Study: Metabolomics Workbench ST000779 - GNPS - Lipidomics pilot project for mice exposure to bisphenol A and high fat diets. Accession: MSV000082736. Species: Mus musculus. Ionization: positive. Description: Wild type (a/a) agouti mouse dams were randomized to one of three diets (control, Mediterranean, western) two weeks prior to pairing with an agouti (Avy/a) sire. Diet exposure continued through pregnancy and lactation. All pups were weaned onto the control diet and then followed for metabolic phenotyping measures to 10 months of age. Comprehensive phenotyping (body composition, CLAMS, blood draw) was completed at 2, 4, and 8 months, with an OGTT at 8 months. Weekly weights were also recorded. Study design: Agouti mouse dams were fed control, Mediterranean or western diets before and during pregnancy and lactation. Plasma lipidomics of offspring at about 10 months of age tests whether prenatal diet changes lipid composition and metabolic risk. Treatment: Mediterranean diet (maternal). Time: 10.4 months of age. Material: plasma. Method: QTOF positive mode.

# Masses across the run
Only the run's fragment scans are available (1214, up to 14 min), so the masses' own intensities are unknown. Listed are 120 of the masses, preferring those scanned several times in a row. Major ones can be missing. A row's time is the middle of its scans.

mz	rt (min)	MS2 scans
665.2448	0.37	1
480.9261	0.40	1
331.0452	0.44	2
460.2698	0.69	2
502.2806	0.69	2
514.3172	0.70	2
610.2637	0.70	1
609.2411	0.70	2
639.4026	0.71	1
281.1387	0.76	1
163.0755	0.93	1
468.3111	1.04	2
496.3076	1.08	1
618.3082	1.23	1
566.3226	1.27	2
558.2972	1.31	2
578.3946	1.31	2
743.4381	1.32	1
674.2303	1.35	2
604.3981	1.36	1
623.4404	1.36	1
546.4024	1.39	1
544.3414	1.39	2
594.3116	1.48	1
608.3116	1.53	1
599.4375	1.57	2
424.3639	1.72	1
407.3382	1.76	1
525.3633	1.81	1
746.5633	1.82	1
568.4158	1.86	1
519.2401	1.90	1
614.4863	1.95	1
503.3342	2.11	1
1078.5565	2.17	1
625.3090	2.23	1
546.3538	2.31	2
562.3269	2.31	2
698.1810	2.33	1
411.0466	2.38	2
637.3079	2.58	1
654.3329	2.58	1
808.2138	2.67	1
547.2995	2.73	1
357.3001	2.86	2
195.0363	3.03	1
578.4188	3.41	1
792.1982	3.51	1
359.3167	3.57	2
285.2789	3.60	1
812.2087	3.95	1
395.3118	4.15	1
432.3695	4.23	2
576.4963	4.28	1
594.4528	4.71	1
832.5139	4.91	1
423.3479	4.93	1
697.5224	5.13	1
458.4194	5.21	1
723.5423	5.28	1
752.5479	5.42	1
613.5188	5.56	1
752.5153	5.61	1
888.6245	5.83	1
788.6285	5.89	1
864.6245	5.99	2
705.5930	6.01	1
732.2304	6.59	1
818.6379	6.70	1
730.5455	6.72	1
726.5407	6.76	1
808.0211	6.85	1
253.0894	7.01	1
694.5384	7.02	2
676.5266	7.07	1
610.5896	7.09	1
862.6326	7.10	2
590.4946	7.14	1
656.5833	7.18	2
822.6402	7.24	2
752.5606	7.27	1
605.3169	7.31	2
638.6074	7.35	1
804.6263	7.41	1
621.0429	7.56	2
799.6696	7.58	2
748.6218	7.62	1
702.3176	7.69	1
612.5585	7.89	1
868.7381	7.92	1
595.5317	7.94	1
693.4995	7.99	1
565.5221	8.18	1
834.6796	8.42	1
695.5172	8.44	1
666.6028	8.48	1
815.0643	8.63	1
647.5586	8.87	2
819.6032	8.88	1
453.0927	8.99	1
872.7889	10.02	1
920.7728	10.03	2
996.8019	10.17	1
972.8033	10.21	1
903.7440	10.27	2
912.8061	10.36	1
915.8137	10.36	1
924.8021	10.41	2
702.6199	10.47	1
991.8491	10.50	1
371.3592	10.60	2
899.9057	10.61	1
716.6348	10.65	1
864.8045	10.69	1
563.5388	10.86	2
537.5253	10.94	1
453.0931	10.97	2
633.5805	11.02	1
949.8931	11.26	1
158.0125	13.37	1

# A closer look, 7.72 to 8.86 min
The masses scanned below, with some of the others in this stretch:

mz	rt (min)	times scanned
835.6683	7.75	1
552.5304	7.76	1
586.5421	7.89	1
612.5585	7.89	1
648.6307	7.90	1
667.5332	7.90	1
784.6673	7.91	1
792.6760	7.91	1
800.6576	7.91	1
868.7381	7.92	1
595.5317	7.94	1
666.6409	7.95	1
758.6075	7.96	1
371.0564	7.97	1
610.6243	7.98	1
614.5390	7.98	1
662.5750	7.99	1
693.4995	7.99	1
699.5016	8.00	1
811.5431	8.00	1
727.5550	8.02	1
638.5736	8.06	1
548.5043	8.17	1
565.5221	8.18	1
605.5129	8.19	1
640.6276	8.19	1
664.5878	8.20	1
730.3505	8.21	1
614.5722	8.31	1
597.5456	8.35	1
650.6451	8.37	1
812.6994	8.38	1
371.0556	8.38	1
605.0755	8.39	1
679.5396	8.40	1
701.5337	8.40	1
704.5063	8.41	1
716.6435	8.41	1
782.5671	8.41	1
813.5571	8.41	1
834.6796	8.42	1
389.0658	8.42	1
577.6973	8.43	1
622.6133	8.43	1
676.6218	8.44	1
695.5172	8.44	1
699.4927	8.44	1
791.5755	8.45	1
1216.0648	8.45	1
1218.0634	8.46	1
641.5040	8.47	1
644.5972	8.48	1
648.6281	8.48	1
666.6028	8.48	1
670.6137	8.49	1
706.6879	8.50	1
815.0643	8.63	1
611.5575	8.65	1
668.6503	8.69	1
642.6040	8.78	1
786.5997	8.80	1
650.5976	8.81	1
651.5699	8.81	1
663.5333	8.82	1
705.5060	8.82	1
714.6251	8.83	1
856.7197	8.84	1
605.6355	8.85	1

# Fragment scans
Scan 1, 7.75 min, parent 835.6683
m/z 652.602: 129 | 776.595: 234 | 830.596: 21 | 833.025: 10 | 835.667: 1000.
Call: Probably SM 42:2;O2, C47H93N2O6P, as [M+Na]+. Confidence 0.81.
Assigned peaks:
776.595: C44H84NNaO6P+ (C3H9N lost)
835.667: precursor

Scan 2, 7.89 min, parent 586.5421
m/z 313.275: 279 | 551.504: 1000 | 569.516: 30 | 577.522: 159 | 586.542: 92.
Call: Fragments are those of a diacylglycerol. Mass fits DG 16:0_16:0, C35H68O5, as [M+NH4]+.
Assigned peaks:
313.275: C19H37O3+
551.504: C35H67O4+ (H2O + NH3 lost)
586.542: precursor

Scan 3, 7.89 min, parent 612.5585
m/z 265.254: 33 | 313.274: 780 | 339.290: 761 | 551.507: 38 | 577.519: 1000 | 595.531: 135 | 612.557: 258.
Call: DG 16:0_18:1, C37H70O5, [M+NH4]+; diacylglycerol by its class-specific fragments.
Assigned peaks:
313.274: C19H37O3+
339.290: C21H39O3+
577.519: C37H69O4+ (H2O + NH3 lost)
595.531: C37H71O5+ (NH3 lost)
612.557: precursor

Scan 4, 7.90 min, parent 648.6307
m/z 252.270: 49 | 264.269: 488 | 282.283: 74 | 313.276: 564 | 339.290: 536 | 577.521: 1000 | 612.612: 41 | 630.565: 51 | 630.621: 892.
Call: Ion formula probably C42H82NO3+. Confidence 0.82.
Assigned peaks:
252.270: C17H34N+
264.269: C18H34N+
313.276: C19H37O3+
339.290: C21H39O3+
612.612: C42H78NO+ (2 H2O lost)
630.621: C42H80NO2+ (H2O lost)

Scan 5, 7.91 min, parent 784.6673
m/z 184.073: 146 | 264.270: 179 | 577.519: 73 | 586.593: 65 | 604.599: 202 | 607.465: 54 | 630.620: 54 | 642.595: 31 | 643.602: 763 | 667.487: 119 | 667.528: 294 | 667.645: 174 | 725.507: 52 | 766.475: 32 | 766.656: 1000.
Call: Lipid HexCer 40:1;O2 (C46H89NO8, [M+H]+); chains and positions are not fixed. Confidence 0.94.
Assigned peaks:
264.270: C18H34N+
577.519: C37H69O4+
586.593: C40H76NO+
604.599: C44H76+•
630.620: C42H80NO2+
643.602: C43H79O3+
766.656: C46H88NO7+ (H2O lost)

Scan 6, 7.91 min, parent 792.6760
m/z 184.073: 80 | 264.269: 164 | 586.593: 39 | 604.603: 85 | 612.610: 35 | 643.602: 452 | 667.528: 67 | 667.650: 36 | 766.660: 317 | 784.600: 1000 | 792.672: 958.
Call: Ion formula probably C48H90NO7+.

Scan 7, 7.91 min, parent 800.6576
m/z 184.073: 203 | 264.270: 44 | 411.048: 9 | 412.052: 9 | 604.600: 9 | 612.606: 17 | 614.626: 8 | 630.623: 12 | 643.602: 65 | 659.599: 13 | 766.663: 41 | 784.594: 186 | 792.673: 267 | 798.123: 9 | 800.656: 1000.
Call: Lipid: PC O-38:2 (C46H90NO7P, [M+H]+). Only the total of carbons and double bonds is known.
Assigned peaks:
184.073: C5H15NO4P+
264.270: C18H34N+
630.623: C42H80NO2+
643.602: C43H79O3+
659.599: C43H79O4+
800.656: precursor

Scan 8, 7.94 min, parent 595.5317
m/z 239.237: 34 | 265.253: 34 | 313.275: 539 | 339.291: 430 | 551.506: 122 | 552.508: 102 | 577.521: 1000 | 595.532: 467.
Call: Comes out with scan 3, and together they fit one molecule, C37H70O5, as [M+NH4]+ there and [M+H]+ here. That would make the ion C37H71O5+.
Assigned peaks:
313.275: C19H37O3+
339.291: C21H39O3+
551.506: C35H67O4+ (C2H4O lost)
577.521: C37H69O4+ (H2O lost)
595.532: precursor

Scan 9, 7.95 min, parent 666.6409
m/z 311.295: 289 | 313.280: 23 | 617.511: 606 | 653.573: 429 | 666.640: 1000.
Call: Ion formula probably C42H84NO4+.

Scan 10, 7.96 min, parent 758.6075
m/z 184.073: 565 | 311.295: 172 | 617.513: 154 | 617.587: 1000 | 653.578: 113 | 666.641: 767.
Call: Ion formula C43H85NO7P+; adduct and structure open. Confidence 0.98. Likely class: Glycerophospholipids.
Assigned peaks:
184.073: C5H15NO4P+
311.295: C20H39O2+
617.587: C41H77O3+
653.578: C43H75NO3+•
666.641: C42H84NO4+ (CHO3P lost)

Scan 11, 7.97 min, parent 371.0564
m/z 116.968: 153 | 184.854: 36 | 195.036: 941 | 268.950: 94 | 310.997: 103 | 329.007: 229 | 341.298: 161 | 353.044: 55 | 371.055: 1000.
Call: Likely metal adduct ion. Confidence 0.78.

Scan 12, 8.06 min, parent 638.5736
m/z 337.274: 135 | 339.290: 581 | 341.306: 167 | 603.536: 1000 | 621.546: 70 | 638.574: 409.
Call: Level 3: DG 18:1_18:1 | C39H72O5 | [M+NH4]+.
Assigned peaks:
337.274: C21H37O3+
339.290: C21H39O3+
341.306: C21H41O3+
603.536: C39H71O4+ (H2O + NH3 lost)
621.546: C39H73O5+ (NH3 lost)
638.574: precursor

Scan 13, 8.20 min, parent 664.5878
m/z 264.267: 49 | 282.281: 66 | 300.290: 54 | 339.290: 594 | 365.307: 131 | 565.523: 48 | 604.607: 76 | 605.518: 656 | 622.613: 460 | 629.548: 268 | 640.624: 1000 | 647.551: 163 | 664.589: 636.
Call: Fragments are those of a diacylglycerol. Mass fits DG 18:1_20:2, C41H74O5, as [M+NH4]+.
Assigned peaks:
282.281: C18H36NO+
300.290: C18H38NO2+
339.290: C21H39O3+
365.307: C23H41O3+
605.518: C38H69O5+ (C3H9N lost)
664.589: precursor

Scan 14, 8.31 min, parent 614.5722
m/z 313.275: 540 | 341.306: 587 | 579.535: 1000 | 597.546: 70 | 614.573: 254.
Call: Level 3: DG 16:0_18:0 | C37H72O5 | [M+NH4]+. Branching and the place of the chain on the backbone are not determined.
Assigned peaks:
313.275: C19H37O3+
341.306: C21H41O3+
579.535: C37H71O4+ (H2O + NH3 lost)
597.546: C37H73O5+ (NH3 lost)
614.573: precursor

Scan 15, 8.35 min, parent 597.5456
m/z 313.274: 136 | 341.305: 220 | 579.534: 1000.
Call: Comes out with scan 14, and the two masses fit one molecule, C37H72O5, as [M+NH4]+ there and [M+H]+ here. So this ion is probably C37H73O5+.
Assigned peaks:
313.274: C19H37O3+
341.305: C21H41O3+
579.534: C37H71O4+ (H2O lost)

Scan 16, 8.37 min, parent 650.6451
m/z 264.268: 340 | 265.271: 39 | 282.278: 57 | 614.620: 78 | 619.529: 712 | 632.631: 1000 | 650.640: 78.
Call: Level 3: Cer 18:1;O2/24:0 | C42H83NO3 | [M+H]+. Double-bond positions are not determined.
Assigned peaks:
264.268: C18H34N+
282.278: C18H36NO+
650.640: precursor

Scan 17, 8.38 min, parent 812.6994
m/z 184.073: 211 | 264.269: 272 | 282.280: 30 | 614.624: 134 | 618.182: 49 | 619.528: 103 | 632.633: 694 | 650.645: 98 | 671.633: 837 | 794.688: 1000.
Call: Likely formula C48H93NO8 ([M+H]+, ion C48H94NO8+). Confidence 0.97. Likely class: Sphingolipids.
Assigned peaks:
264.269: C18H34N+
614.624: C42H80NO+
632.633: C42H82NO2+
650.645: C42H84NO3+
671.633: C45H83O3+
794.688: C48H92NO7+ (H2O lost)

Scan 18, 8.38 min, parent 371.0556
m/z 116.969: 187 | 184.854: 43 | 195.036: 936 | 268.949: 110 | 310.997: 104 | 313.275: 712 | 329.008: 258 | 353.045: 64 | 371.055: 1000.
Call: Likely metal adduct ion. This scan alone may not settle the call. Confidence 0.73.

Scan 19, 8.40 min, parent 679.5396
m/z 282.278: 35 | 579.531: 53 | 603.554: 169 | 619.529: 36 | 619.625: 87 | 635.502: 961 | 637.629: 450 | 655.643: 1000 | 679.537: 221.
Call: Likely inorganic or metal-containing ion. Confidence 0.65.

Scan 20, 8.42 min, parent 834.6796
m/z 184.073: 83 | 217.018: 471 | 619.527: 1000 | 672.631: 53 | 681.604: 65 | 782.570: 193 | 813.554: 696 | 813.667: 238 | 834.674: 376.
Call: Appears at about the same time as scan 17, and together they fit one molecule, C48H93NO8, as [M+H]+ there and [M+Na]+ here. So this ion is probably C48H93NNaO8+.

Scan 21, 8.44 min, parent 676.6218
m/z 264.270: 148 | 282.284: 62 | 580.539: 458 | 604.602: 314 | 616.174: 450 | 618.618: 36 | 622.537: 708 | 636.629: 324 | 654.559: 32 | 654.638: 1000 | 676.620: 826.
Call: Likely inorganic or metal-containing ion. Confidence 0.65.

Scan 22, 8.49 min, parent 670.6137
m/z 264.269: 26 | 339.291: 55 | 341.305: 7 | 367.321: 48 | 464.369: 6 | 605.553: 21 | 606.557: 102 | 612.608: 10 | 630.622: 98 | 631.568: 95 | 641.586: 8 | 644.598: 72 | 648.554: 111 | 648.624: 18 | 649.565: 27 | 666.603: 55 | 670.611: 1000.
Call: Ion formula probably C42H81NNaO3+. This ion alone may not settle the call. Confidence 0.73.
Assigned peaks:
264.269: C18H34N+
339.291: C21H39O3+
341.305: C21H41O3+
630.622: C42H80NO2+ (HNaO lost)
641.586: C41H78NaO3+ (CH3N lost)
670.611: precursor

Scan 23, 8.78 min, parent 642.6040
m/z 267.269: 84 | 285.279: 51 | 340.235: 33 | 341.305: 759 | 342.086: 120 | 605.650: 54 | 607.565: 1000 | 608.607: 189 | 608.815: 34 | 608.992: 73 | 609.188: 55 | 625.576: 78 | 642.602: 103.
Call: DG 18:0_18:0, C39H76O5, [M+NH4]+; diacylglycerol by its class-specific fragments.
Assigned peaks:
267.269: C18H35O+
285.279: C18H37O2+
341.305: C21H41O3+
607.565: C39H75O4+ (H2O + NH3 lost)
625.576: C39H77O5+ (NH3 lost)
642.602: precursor

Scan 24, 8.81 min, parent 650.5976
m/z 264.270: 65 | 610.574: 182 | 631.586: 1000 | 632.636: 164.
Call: Likely inorganic or metal-containing ion. Confidence 0.65.

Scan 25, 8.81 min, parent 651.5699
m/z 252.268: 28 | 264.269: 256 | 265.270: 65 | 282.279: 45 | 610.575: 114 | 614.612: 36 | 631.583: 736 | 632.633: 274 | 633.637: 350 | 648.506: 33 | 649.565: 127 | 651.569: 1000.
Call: Likely inorganic or metal-containing ion. Confidence 0.65.

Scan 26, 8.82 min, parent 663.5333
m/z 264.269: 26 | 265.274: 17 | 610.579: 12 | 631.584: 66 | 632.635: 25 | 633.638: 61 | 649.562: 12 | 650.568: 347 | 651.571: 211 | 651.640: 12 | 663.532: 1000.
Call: Appears at about the same time as scan 23, and together they fit one molecule, C39H76O5, as [M+NH4]+ there and [M+K]+ here. That would make the ion C39H76KO5+.

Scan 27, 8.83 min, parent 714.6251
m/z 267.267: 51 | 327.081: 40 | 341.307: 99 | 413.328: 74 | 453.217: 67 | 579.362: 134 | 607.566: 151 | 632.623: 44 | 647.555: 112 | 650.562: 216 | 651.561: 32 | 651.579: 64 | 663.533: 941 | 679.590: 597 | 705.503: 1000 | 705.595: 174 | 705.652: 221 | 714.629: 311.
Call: Ion formula probably C42H84NO7+. Some main peaks are unassigned, so the spectrum may be mixed.

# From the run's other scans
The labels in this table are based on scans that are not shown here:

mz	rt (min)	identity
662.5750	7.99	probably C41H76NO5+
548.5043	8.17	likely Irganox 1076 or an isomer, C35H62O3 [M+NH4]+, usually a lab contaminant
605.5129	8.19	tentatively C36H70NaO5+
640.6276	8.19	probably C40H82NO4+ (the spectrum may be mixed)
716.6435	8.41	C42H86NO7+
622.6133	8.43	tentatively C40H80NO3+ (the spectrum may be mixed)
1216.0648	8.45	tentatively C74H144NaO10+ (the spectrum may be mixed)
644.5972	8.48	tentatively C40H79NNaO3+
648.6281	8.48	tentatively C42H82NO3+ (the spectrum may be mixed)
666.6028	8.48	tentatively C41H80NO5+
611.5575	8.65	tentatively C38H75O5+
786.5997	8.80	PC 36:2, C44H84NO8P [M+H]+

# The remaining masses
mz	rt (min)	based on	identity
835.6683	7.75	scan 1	likely SM 42:2;O2, C47H93N2O6P [M+Na]+
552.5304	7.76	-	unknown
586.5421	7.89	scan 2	DG 16:0_16:0, C35H68O5 [M+NH4]+
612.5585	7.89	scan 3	DG 16:0_18:1, C37H70O5 [M+NH4]+
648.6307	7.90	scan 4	tentatively C42H82NO3+
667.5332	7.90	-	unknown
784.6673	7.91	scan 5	HexCer 40:1;O2, C46H89NO8 [M+H]+
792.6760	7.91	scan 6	tentatively C48H90NO7+
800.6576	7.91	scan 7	PC O-38:2, C46H90NO7P [M+H]+
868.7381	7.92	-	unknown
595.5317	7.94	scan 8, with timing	probably [M+H]+ of the molecule that gives 612.5585 (DG 16:0_18:1)
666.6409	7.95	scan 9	tentatively C42H84NO4+
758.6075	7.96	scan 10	C43H85NO7P+
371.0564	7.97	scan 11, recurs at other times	probably a metal adduct ion (perhaps background, or a peak's tail)
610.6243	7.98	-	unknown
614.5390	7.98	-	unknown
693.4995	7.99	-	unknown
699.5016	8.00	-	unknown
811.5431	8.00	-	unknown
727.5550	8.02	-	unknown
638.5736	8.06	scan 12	DG 18:1_18:1, C39H72O5 [M+NH4]+
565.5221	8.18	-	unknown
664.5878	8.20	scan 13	DG 18:1_20:2, C41H74O5 [M+NH4]+
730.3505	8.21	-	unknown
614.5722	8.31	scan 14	DG 16:0_18:0, C37H72O5 [M+NH4]+
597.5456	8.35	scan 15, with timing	probably [M+H]+ of the molecule that gives 614.5722 (DG 16:0_18:0)
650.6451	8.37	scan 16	Cer 18:1;O2/24:0, C42H83NO3 [M+H]+
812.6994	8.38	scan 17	probably C48H93NO8 [M+H]+
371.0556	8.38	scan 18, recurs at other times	probably a metal adduct ion (perhaps background, or a peak's tail)
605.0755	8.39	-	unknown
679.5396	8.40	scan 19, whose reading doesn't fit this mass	unknown
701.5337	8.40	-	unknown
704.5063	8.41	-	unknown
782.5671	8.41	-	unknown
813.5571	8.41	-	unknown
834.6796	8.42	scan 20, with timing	probably [M+Na]+ of the molecule that gives 812.6994 (C48H93NO8)
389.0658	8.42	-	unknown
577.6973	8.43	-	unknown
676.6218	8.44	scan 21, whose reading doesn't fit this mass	unknown
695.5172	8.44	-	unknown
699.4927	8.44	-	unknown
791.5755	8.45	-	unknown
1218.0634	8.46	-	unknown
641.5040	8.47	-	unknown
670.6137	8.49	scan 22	tentatively C42H81NNaO3+
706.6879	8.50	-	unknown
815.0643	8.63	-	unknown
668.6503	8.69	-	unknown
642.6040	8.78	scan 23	DG 18:0_18:0, C39H76O5 [M+NH4]+
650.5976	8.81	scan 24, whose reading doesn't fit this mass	unknown
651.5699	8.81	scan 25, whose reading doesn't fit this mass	unknown
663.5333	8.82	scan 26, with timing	probably [M+K]+ of the molecule that gives 642.6040 (DG 18:0_18:0)
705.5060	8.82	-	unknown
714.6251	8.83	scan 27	tentatively C42H84NO7+ (the spectrum may be mixed)
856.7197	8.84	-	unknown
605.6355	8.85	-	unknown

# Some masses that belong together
- At 7.89 min, 2 masses probably come from one molecule, DG 16:0_18:1 (C37H70O5): 612.5585 [M+NH4]+ and 595.5317 [M+H]+.
- At 8.31 min, 2 masses probably come from one molecule, DG 16:0_18:0 (C37H72O5): 614.5722 [M+NH4]+ and 597.5456 [M+H]+.
- At 8.38 min, 2 masses probably come from one molecule, C48H93NO8: 812.6994 [M+H]+ and 834.6796 [M+Na]+.
- At 8.78 min, 2 masses probably come from one molecule, DG 18:0_18:0 (C39H76O5): 642.6040 [M+NH4]+ and 663.5333 [M+K]+.